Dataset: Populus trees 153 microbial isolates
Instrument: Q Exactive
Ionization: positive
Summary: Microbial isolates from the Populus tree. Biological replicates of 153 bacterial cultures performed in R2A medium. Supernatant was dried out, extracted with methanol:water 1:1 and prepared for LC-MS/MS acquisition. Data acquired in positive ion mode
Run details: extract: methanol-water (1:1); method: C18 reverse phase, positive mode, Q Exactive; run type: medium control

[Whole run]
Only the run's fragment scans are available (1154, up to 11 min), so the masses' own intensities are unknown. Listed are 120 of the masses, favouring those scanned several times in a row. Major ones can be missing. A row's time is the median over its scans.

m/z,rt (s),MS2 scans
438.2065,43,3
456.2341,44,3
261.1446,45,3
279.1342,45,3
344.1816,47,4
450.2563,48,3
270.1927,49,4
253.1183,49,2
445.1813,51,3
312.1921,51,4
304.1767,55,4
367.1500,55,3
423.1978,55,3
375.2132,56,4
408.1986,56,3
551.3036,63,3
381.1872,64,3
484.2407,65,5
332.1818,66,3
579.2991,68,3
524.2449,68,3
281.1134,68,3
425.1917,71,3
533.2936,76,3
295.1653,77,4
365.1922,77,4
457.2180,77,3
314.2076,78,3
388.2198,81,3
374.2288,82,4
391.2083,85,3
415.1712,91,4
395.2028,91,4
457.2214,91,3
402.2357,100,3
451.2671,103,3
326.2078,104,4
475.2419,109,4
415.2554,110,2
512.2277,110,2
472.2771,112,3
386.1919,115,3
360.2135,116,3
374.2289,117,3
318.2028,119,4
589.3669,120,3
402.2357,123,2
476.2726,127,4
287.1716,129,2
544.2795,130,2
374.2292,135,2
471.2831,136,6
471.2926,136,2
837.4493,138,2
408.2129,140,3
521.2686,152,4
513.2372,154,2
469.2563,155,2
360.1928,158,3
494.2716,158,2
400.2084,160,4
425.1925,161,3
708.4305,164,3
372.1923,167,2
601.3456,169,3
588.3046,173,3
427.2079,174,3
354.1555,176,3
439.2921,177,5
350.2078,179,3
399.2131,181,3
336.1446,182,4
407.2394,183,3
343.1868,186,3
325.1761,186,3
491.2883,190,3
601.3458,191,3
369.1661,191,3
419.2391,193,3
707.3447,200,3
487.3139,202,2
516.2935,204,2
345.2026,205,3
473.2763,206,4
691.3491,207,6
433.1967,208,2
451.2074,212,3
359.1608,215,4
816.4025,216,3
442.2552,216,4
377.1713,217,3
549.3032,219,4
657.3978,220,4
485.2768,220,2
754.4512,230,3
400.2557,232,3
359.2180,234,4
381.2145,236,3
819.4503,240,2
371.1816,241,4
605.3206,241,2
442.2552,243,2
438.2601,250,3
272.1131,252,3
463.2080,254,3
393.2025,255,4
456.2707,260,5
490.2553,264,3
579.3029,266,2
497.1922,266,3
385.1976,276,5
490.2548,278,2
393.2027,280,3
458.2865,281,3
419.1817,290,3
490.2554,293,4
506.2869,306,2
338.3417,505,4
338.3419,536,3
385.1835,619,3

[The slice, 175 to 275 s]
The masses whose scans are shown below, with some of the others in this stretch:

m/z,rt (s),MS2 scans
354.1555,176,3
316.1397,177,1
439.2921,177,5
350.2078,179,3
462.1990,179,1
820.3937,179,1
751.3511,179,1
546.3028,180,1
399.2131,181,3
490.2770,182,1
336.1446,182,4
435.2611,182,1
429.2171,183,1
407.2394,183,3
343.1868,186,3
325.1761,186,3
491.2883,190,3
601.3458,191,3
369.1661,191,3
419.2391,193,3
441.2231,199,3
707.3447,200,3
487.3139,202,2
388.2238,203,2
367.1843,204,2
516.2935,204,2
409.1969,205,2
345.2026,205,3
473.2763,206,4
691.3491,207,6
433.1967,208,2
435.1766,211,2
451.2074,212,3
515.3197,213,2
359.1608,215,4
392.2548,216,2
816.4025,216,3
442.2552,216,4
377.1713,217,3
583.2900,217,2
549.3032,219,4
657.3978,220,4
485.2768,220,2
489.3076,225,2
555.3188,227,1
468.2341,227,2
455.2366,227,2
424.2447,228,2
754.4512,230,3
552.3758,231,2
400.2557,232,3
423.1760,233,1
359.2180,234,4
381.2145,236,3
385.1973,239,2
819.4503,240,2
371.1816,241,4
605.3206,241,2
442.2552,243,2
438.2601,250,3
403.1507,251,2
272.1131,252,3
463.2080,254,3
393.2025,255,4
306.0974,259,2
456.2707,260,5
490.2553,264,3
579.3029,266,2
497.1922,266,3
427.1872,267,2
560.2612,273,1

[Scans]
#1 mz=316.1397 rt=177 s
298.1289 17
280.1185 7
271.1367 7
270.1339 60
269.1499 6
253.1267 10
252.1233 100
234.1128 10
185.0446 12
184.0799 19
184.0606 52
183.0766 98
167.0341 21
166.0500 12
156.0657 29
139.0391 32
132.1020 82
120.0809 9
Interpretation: C14H22NO7+; most likely C14H21NO7 as [M+H]+. No structure assigned. (p = 0.88). Class: Carboxylic acids and derivatives.
Annotated peaks:
- m/z 132.1020 C6H14NO2+
- m/z 139.0391 C7H7O3+
- m/z 156.0657 C7H10NO3+
- m/z 166.0500 C8H8NO3+
- m/z 167.0341 C8H7O4+
- m/z 184.0606 C8H10NO4+
- m/z 185.0446 C8H9O5+
- m/z 234.1128 C13H16NO3+
- m/z 252.1233 C13H18NO4+
- m/z 270.1339 C13H20NO5+
- m/z 280.1185 C14H18NO5+
- m/z 298.1289 C14H20NO6+

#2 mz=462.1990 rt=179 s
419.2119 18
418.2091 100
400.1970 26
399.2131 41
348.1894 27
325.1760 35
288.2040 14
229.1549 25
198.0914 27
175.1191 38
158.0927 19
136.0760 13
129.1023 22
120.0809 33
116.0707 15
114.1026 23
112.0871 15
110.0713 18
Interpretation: Precursor loses CO2 to 418.2091. Fragments with one fitting formula: 158.0927 C6H12N3O2+, 116.0707 C5H10NO2+, 114.1026 C5H12N3+, 112.0871 C5H10N3+, 110.0713 C5H8N3+. No formula scored well. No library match.

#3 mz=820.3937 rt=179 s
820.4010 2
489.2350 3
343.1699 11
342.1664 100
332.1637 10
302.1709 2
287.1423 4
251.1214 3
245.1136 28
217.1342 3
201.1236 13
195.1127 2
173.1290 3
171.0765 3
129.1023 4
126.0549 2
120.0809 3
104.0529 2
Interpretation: Best ion formula, uncertain: C38H58N7O11S+. (p = 0.72).
Annotated peaks:
- m/z 201.1236 C9H17N2O3+
- m/z 245.1136 C10H17N2O5+
- m/z 820.4010 precursor

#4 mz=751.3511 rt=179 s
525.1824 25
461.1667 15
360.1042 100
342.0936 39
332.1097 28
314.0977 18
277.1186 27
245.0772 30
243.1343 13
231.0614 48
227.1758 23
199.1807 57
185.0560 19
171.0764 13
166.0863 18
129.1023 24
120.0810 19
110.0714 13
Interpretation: C34H51N6O13+; most likely C34H50N6O13 as [M+H]+. No structure assigned. (p = 0.88). Class: Carboxylic acids and derivatives.
Annotated peaks:
- m/z 110.0714 C5H8N3+
- m/z 166.0863 C9H12NO2+
- m/z 171.0764 C7H11N2O3+
- m/z 185.0560 C7H9N2O4+
- m/z 199.1807 C11H23N2O+
- m/z 227.1758 C12H23N2O2+
- m/z 231.0614 C8H11N2O6+
- m/z 243.1343 C11H19N2O4+
- m/z 245.0772 C9H13N2O6+
- m/z 277.1186 C14H17N2O4+
- m/z 332.1097 C12H18N3O8+
- m/z 342.0936 C13H16N3O8+
- m/z 360.1042 C13H18N3O9+
- m/z 525.1824 C22H29N4O11+

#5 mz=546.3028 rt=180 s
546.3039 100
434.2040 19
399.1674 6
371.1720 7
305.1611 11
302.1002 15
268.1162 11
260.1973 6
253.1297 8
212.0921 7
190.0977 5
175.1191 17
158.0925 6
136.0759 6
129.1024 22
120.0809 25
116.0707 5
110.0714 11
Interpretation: Fragments with one fitting formula: 158.0925 C6H12N3O2+, 116.0707 C5H10NO2+, 110.0714 C5H8N3+. No formula scored well. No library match.

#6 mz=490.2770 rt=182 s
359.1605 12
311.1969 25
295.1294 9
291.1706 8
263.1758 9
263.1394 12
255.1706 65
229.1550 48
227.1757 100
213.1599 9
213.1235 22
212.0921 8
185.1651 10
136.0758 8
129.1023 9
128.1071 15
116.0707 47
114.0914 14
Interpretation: Best ion formula, uncertain: C22H40N3O9+. Another ion of the same compound would help confirm this. (p = 0.53).
Annotated peaks:
- m/z 114.0914 C6H12NO+
- m/z 116.0707 C5H10NO2+
- m/z 128.1071 C7H14NO+
- m/z 185.1651 C10H21N2O+
- m/z 212.0921 C10H14NO4+
- m/z 213.1235 C10H17N2O3+
- m/z 213.1599 C11H21N2O2+
- m/z 227.1757 C12H23N2O2+
- m/z 229.1550 C11H21N2O3+
- m/z 255.1706 C13H23N2O3+
- m/z 263.1394 C14H19N2O3+
- m/z 263.1758 C15H23N2O2+
- m/z 311.1969 C16H27N2O4+
- m/z 359.1605 C19H23N2O5+

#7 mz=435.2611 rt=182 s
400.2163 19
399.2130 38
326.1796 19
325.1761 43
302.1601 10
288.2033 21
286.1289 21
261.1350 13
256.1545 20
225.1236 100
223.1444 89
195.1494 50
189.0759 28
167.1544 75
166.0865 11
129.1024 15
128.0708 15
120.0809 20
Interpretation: C22H35N4O5+; most likely C22H34N4O5 as [M+H]+. No structure assigned. A better scan would help confirm this. (p = 0.75).
Annotated peaks:
- m/z 128.0708 C6H10NO2+
- m/z 166.0865 C9H12NO2+
- m/z 167.1544 C10H19N2+
- m/z 189.0759 C8H13O5+
- m/z 195.1494 C11H19N2O+
- m/z 223.1444 C12H19N2O2+
- m/z 225.1236 C11H17N2O3+
- m/z 256.1545 C13H22NO4+
- m/z 261.1350 C13H17N4O2+
- m/z 325.1761 C16H25N2O5+

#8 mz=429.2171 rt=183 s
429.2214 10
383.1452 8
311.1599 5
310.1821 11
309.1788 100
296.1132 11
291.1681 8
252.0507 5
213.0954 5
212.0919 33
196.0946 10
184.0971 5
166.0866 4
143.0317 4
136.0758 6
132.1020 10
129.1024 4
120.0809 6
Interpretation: Fragments with one fitting formula: 132.1020 C6H14NO2+. No formula scored well. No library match.

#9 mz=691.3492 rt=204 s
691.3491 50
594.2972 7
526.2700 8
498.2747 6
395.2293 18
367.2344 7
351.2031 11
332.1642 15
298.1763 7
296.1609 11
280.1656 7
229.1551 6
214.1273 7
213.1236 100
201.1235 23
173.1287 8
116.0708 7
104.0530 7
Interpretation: Best ion formula, uncertain: C33H51N6O8S+. (p = 0.70).
Annotated peaks:
- m/z 104.0530 C4H10NS+
- m/z 116.0708 C5H10NO2+
- m/z 173.1287 C8H17N2O2+
- m/z 201.1235 C9H17N2O3+
- m/z 213.1236 C10H17N2O3+
- m/z 229.1551 C11H21N2O3+
- m/z 280.1656 C14H22N3O3+
- m/z 296.1609 C14H22N3O4+
- m/z 298.1763 C14H24N3O4+
- m/z 395.2293 C19H31N4O5+
- m/z 594.2972 C28H44N5O7S+
- m/z 691.3491 precursor

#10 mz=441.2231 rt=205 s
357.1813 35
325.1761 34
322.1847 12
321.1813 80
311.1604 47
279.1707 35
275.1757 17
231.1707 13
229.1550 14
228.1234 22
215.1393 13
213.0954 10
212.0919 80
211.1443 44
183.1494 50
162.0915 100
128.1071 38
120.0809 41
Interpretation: C21H33N2O8+; most likely C21H32N2O8 as [M+H]+. No structure assigned. (p = 0.87).
Annotated peaks:
- m/z 128.1071 C7H14NO+
- m/z 162.0915 C10H12NO+
- m/z 183.1494 C10H19N2O+
- m/z 211.1443 C11H19N2O2+
- m/z 212.0919 C10H14NO4+
- m/z 215.1393 C10H19N2O3+
- m/z 228.1234 C11H18NO4+
- m/z 229.1550 C11H21N2O3+
- m/z 231.1707 C11H23N2O3+
- m/z 275.1757 C16H23N2O2+
- m/z 279.1707 C15H23N2O3+
- m/z 311.1604 C15H23N2O5+
- m/z 321.1813 C17H25N2O4+
- m/z 325.1761 C16H25N2O5+
- m/z 357.1813 C20H25N2O4+

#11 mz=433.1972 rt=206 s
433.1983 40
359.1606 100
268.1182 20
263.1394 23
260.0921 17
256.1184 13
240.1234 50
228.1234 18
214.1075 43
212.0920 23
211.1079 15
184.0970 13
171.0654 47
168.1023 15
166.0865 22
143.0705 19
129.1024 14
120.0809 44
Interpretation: C22H29N2O7+; most likely C22H28N2O7 as [M+H]+. No structure assigned. (p = 0.72).
Annotated peaks:
- m/z 143.0705 C7H11O3+
- m/z 166.0865 C9H12NO2+
- m/z 168.1023 C9H14NO2+
- m/z 171.0654 C8H11O4+
- m/z 184.0970 C9H14NO3+
- m/z 211.1079 C10H15N2O3+
- m/z 212.0920 C10H14NO4+
- m/z 214.1075 C10H16NO4+
- m/z 228.1234 C11H18NO4+
- m/z 240.1234 C12H18NO4+
- m/z 256.1184 C12H18NO5+
- m/z 260.0921 C14H14NO4+
- m/z 263.1394 C14H19N2O3+
- m/z 268.1182 C13H18NO5+
- m/z 359.1606 C19H23N2O5+
- m/z 433.1983 precursor

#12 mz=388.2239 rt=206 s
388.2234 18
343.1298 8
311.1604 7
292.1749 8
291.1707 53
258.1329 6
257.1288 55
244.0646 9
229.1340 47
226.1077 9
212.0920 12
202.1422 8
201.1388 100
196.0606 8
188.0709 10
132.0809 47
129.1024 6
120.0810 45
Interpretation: C21H30N3O4+; most likely C21H29N3O4 as [M+H]+. No structure assigned. (p = 0.84). Class: Carboxylic acids and derivatives.
Annotated peaks:
- m/z 132.0809 C9H10N+
- m/z 188.0709 C11H10NO2+
- m/z 196.0606 C9H10NO4+
- m/z 201.1388 C13H17N2+
- m/z 212.0920 C10H14NO4+
- m/z 226.1077 C11H16NO4+
- m/z 229.1340 C14H17N2O+
- m/z 257.1288 C15H17N2O2+
- m/z 291.1707 C16H23N2O3+
- m/z 388.2234 precursor

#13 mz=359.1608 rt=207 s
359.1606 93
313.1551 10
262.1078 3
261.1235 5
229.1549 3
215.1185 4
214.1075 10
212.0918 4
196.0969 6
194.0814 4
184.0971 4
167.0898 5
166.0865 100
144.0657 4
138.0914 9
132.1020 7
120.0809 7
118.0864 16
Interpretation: C19H23N2O5+; most likely C19H22N2O5 as [M+H]+. No structure assigned. (p = 0.82).
Annotated peaks:
- m/z 118.0864 C5H12NO2+
- m/z 132.1020 C6H14NO2+
- m/z 138.0914 C8H12NO+
- m/z 144.0657 C6H10NO3+
- m/z 166.0865 C9H12NO2+
- m/z 194.0814 C10H12NO3+
- m/z 196.0969 C10H14NO3+
- m/z 212.0918 C10H14NO4+
- m/z 214.1075 C10H16NO4+
- m/z 261.1235 C14H17N2O3+
- m/z 313.1551 C18H21N2O3+
- m/z 359.1606 precursor

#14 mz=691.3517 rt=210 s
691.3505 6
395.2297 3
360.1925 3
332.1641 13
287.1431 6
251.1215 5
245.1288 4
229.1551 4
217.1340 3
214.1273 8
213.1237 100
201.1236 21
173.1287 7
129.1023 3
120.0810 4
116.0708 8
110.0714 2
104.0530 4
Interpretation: Best ion formula, uncertain: C33H51N6O8S+. (p = 0.89). Class: Polypeptides.
Annotated peaks:
- m/z 116.0708 C5H10NO2+
- m/z 173.1287 C8H17N2O2+
- m/z 201.1236 C9H17N2O3+
- m/z 213.1237 C10H17N2O3+
- m/z 245.1288 C14H17N2O2+
- m/z 251.1215 C13H19N2OS+
- m/z 691.3505 precursor

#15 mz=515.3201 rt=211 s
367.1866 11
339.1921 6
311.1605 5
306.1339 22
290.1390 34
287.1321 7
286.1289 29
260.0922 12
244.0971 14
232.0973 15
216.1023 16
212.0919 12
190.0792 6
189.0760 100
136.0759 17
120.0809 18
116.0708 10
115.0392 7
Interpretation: C23H43N6O7+; most likely C23H42N6O7 as [M+H]+. No structure assigned. A better scan would help confirm this. (p = 0.86).
Annotated peaks:
- m/z 115.0392 C5H7O3+
- m/z 116.0708 C5H10NO2+
- m/z 189.0760 C8H13O5+
- m/z 212.0919 C10H14NO4+
- m/z 216.1023 C13H14NO2+
- m/z 232.0973 C13H14NO3+
- m/z 244.0971 C14H14NO3+
- m/z 260.0922 C14H14NO4+
- m/z 286.1289 C13H20NO6+
- m/z 311.1605 C15H23N2O5+
- m/z 339.1921 C17H27N2O5+
- m/z 367.1866 C18H27N2O6+

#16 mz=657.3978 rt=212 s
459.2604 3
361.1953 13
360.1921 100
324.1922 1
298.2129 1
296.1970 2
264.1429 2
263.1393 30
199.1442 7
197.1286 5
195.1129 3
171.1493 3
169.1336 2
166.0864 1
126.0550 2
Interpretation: Likely CC(C)C(N)C(=O)NC(C(=O)NC(C(=O)N1CCCC1C(=O)N1CCCC1C(=O)NC(Cc1ccccc1)C(=O)O)C(C)C)C(C)C or a close isomer (C34H52N6O7, [M+H]+). (p = 0.72). Class: Polypeptides.
Annotated peaks:
- m/z 197.1286 C10H17N2O2+
- m/z 199.1442 C10H19N2O2+
- m/z 263.1393 C14H19N2O3+
- m/z 360.1921 C19H26N3O4+

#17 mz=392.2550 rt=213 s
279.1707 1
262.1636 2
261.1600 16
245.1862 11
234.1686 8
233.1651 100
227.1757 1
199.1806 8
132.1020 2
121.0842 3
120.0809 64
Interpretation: Tentatively Phe-Leu-Leu, CC(C)CC(NC(=O)C(CC(C)C)NC(=O)C(N)Cc1ccccc1)C(=O)O or a related isomer (C21H33N3O4, [M+H]+). (p = 0.53). Class: Polypeptides.
Ranked candidates for C21H33N3O4 [M+H]+:
- Phe-Leu-Leu, CC(C)CC(NC(=O)C(CC(C)C)NC(=O)C(N)Cc1ccccc1)C(=O)O, p=34%
- Phe-Leu-Ile, CCC(C)C(NC(=O)C(CC(C)C)NC(=O)C(N)Cc1ccccc1)C(=O)O, p=14%
- Phe-Ile-Leu, CCC(C)C(NC(=O)C(N)Cc1ccccc1)C(=O)NC(CC(C)C)C(=O)O, p=8%
- Phe-Ile-Ile, CCC(C)C(NC(=O)C(NC(=O)C(N)Cc1ccccc1)C(C)CC)C(=O)O, p=5%
- other, p=39%
Annotated peaks:
- m/z 199.1806 C11H23N2O+
- m/z 233.1651 C14H21N2O+
- m/z 245.1862 C12H25N2O3+
- m/z 261.1600 C15H21N2O2+

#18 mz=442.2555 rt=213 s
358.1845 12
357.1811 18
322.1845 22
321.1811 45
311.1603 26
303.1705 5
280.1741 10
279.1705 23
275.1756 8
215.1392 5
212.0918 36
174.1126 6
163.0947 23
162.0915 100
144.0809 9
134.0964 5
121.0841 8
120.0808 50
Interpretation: C21H36N3O7+; most likely C21H35N3O7 as [M+H]+. No structure assigned. A better scan would help confirm this. (p = 0.86).
Annotated peaks:
- m/z 134.0964 C9H12N+
- m/z 144.0809 C10H10N+
- m/z 162.0915 C10H12NO+
- m/z 174.1126 C8H16NO3+
- m/z 212.0918 C10H14NO4+
- m/z 215.1392 C10H19N2O3+
- m/z 275.1756 C16H23N2O2+
- m/z 279.1705 C15H23N2O3+
- m/z 311.1603 C15H23N2O5+
- m/z 321.1811 C17H25N2O4+
- m/z 357.1811 C20H25N2O4+

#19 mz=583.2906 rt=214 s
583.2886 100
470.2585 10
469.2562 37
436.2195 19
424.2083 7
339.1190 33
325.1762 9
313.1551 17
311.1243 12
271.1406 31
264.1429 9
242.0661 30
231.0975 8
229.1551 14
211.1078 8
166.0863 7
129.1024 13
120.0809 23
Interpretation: C29H39N6O7+; most likely C29H38N6O7 as [M+H]+. No structure assigned. (p = 0.88).
Annotated peaks:
- m/z 166.0863 C9H12NO2+
- m/z 211.1078 C10H15N2O3+
- m/z 229.1551 C11H21N2O3+
- m/z 231.0975 C9H15N2O5+
- m/z 242.0661 C10H12NO6+
- m/z 271.1406 C11H19N4O4+
- m/z 313.1551 C18H21N2O3+
- m/z 424.2083 C20H30N3O7+
- m/z 436.2195 C20H30N5O6+
- m/z 469.2562 C24H33N6O4+
- m/z 583.2886 precursor

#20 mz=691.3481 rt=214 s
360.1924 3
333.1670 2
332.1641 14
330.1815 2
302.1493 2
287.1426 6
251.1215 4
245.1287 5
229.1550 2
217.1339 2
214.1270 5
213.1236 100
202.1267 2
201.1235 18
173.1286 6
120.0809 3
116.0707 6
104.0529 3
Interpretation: Best ion formula, uncertain: C33H51N6O8S+. (p = 0.89). Class: Polypeptides.
Annotated peaks:
- m/z 116.0707 C5H10NO2+
- m/z 173.1286 C8H17N2O2+
- m/z 201.1235 C9H17N2O3+
- m/z 213.1236 C10H17N2O3+
- m/z 245.1287 C14H17N2O2+

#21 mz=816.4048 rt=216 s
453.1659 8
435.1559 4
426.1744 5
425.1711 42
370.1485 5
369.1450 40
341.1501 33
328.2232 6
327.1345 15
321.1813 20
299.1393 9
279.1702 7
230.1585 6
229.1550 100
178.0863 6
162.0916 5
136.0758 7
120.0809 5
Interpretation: No formula scored well. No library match.

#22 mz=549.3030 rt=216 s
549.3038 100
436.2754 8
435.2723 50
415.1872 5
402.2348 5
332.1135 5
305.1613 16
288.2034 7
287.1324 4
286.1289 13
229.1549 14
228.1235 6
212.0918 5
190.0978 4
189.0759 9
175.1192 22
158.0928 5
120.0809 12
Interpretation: C26H41N6O7+; most likely C26H40N6O7 as [M+H]+. No structure assigned. (p = 0.81).
Annotated peaks:
- m/z 158.0928 C6H12N3O2+
- m/z 175.1192 C6H15N4O2+
- m/z 189.0759 C8H13O5+
- m/z 190.0978 C10H12N3O+
- m/z 212.0918 C10H14NO4+
- m/z 228.1235 C11H18NO4+
- m/z 229.1549 C11H21N2O3+
- m/z 286.1289 C13H20NO6+
- m/z 288.2034 C12H26N5O3+
- m/z 305.1613 C15H21N4O3+
- m/z 332.1135 C17H18NO6+
- m/z 402.2348 C17H32N5O6+
- m/z 415.1872 C22H27N2O6+
- m/z 435.2723 C21H35N6O4+
- m/z 549.3038 precursor

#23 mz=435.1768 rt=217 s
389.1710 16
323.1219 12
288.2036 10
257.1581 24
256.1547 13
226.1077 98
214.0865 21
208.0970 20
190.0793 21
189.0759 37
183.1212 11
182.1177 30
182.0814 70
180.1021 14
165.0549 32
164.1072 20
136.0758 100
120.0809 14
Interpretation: C21H27N2O8+; most likely C21H26N2O8 as [M+H]+. No structure assigned. (p = 0.90). Class: Carboxylic acids and derivatives.
Annotated peaks:
- m/z 164.1072 C10H14NO+
- m/z 165.0549 C9H9O3+
- m/z 180.1021 C10H14NO2+
- m/z 182.0814 C9H12NO3+
- m/z 182.1177 C10H16NO2+
- m/z 189.0759 C8H13O5+
- m/z 208.0970 C11H14NO3+
- m/z 214.0865 C13H12NO2+
- m/z 226.1077 C11H16NO4+
- m/z 256.1547 C13H22NO4+
- m/z 389.1710 C20H25N2O6+

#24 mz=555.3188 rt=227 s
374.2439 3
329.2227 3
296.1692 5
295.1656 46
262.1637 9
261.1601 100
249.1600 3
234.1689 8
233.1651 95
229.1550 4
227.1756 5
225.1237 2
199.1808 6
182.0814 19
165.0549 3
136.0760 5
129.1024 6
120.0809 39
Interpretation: The ion is C30H43N4O6+. (p = 1.00). Class: Polypeptides.
Annotated peaks:
- m/z 182.0814 C9H12NO3+
- m/z 199.1808 C11H23N2O+
- m/z 227.1756 C12H23N2O2+
- m/z 233.1651 C14H21N2O+
- m/z 261.1601 C15H21N2O2+
- m/z 295.1656 C15H23N2O4+

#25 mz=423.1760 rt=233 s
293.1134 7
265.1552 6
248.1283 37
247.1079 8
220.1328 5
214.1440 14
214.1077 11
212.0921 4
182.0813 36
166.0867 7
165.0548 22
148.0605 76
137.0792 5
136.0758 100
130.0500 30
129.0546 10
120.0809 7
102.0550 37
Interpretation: C20H27N2O8+; most likely C20H26N2O8 as [M+H]+. No structure assigned. (p = 0.99). Class: Carboxylic acids and derivatives.
Annotated peaks:
- m/z 102.0550 C4H8NO2+
- m/z 129.0546 C6H9O3+
- m/z 130.0500 C5H8NO3+
- m/z 148.0605 C5H10NO4+
- m/z 165.0548 C9H9O3+
- m/z 166.0867 C9H12NO2+
- m/z 182.0813 C9H12NO3+
- m/z 212.0921 C10H14NO4+
- m/z 214.1077 C10H16NO4+
- m/z 214.1440 C11H20NO3+
- m/z 220.1328 C13H18NO2+
- m/z 247.1079 C13H15N2O3+
- m/z 248.1283 C14H18NO3+
- m/z 265.1552 C14H21N2O3+
- m/z 293.1134 C14H17N2O5+

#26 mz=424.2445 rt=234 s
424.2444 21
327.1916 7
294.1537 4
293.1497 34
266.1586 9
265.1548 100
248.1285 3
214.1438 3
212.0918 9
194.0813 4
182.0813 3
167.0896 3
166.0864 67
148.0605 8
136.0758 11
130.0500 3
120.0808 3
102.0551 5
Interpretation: C21H34N3O6+; most likely C21H33N3O6 as [M+H]+. No structure assigned. (p = 0.79).
Annotated peaks:
- m/z 102.0551 C4H8NO2+
- m/z 148.0605 C5H10NO4+
- m/z 166.0864 C9H12NO2+
- m/z 212.0918 C10H14NO4+
- m/z 265.1548 C14H21N2O3+
- m/z 293.1497 C15H21N2O4+
- m/z 327.1916 C16H27N2O5+
- m/z 424.2444 precursor

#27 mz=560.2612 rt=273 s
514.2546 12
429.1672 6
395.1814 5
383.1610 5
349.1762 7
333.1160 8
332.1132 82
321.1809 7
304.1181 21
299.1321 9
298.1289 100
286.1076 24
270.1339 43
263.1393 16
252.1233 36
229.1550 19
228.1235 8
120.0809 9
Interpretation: C28H38N3O9+; most likely C28H37N3O9 as [M+H]+. No structure assigned. (p = 0.90).
Annotated peaks:
- m/z 228.1235 C11H18NO4+
- m/z 229.1550 C11H21N2O3+
- m/z 252.1233 C13H18NO4+
- m/z 263.1393 C14H19N2O3+
- m/z 270.1339 C13H20NO5+
- m/z 286.1076 C16H16NO4+
- m/z 298.1289 C14H20NO6+
- m/z 304.1181 C16H18NO5+
- m/z 321.1809 C17H25N2O4+
- m/z 332.1132 C17H18NO6+
- m/z 349.1762 C18H25N2O5+
- m/z 383.1610 C21H23N2O5+
- m/z 395.1814 C19H27N2O7+
- m/z 429.1672 C22H25N2O7+
- m/z 514.2546 C27H36N3O7+

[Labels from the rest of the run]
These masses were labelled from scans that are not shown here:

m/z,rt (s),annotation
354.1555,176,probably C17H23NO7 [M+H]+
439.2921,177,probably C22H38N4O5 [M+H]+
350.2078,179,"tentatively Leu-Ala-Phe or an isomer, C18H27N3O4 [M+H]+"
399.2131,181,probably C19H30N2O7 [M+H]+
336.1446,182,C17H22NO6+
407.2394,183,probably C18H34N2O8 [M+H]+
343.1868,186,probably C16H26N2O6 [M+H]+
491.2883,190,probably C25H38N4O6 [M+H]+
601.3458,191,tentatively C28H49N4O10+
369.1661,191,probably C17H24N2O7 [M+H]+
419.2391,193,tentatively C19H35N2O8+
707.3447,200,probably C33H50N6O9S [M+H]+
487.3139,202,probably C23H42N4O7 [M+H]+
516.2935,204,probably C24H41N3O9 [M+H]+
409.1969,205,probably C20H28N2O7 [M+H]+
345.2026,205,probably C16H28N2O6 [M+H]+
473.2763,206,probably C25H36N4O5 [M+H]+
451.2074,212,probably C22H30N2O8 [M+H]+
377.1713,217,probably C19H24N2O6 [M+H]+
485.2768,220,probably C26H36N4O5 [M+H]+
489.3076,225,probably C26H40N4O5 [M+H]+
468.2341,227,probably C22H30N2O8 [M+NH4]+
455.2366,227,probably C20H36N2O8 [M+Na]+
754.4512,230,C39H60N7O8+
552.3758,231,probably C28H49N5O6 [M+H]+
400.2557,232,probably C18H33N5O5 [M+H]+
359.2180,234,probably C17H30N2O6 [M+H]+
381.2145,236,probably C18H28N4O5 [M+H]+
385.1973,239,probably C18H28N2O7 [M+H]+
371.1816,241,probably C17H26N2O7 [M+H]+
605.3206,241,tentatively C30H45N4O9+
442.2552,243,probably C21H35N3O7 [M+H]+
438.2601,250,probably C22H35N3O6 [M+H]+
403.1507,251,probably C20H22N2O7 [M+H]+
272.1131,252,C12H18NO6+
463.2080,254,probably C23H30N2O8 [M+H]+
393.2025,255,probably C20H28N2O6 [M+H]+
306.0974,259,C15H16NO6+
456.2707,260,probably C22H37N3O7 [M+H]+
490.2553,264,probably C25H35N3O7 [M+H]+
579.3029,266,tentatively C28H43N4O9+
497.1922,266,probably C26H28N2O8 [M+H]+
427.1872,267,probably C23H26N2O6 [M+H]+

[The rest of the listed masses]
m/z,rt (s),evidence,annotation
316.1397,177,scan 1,probably C14H21NO7 [M+H]+
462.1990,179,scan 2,no label
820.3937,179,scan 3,tentatively C38H58N7O11S+
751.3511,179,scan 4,probably C34H50N6O13 [M+H]+
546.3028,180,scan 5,no label
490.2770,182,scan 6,tentatively C22H40N3O9+
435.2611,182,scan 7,probably C22H34N4O5 [M+H]+
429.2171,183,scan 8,no label
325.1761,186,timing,probably [M+H-H2O]+ of the molecule that gives 343.1868 (C16H26N2O6)
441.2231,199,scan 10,probably C21H32N2O8 [M+H]+
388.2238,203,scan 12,probably C21H29N3O4 [M+H]+
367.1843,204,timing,probably [M+Na]+ of the molecule that gives 345.2026 (C16H28N2O6)
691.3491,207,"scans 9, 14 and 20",tentatively C33H51N6O8S+
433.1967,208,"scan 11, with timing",probably [M+H-H2O]+ of the molecule that gives 451.2074 (C22H30N2O8)
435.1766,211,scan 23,probably C21H26N2O8 [M+H]+
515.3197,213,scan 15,probably C23H42N6O7 [M+H]+
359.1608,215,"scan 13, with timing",probably [M+H-H2O]+ of the molecule that gives 377.1713 (C19H24N2O6)
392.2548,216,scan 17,"tentatively Phe-Leu-Leu or an isomer, C21H33N3O4 [M+H]+"
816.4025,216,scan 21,no label
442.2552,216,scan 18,probably C21H35N3O7 [M+H]+
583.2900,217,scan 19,probably C29H38N6O7 [M+H]+
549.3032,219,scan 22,probably C26H40N6O7 [M+H]+
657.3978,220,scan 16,"likely CC(C)C(N)C(=O)NC(C(=O)NC(C(=O)N1CCCC1C(=O)N1CCCC1C(=O)NC(Cc1ccccc1)C(=O)O)C(C)C)C(C)C or an isomer, C34H52N6O7 [M+H]+"
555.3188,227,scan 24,C30H43N4O6+
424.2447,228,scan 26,probably C21H33N3O6 [M+H]+
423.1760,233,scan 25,probably C20H26N2O8 [M+H]+
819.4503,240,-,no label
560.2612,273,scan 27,probably C28H37N3O9 [M+H]+

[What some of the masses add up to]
- At 186 s, 2 masses probably come from one molecule, C16H26N2O6: 343.1868 [M+H]+ and 325.1761 [M+H-H2O]+.
- At 205 s, 2 masses probably come from one molecule, C16H28N2O6: 345.2026 [M+H]+ and 367.1843 [M+Na]+.
- At 212 s, 2 masses probably come from one molecule, C22H30N2O8: 451.2074 [M+H]+ and 433.1967 [M+H-H2O]+.
- At 217 s, 2 masses probably come from one molecule, C19H24N2O6: 377.1713 [M+H]+ and 359.1608 [M+H-H2O]+.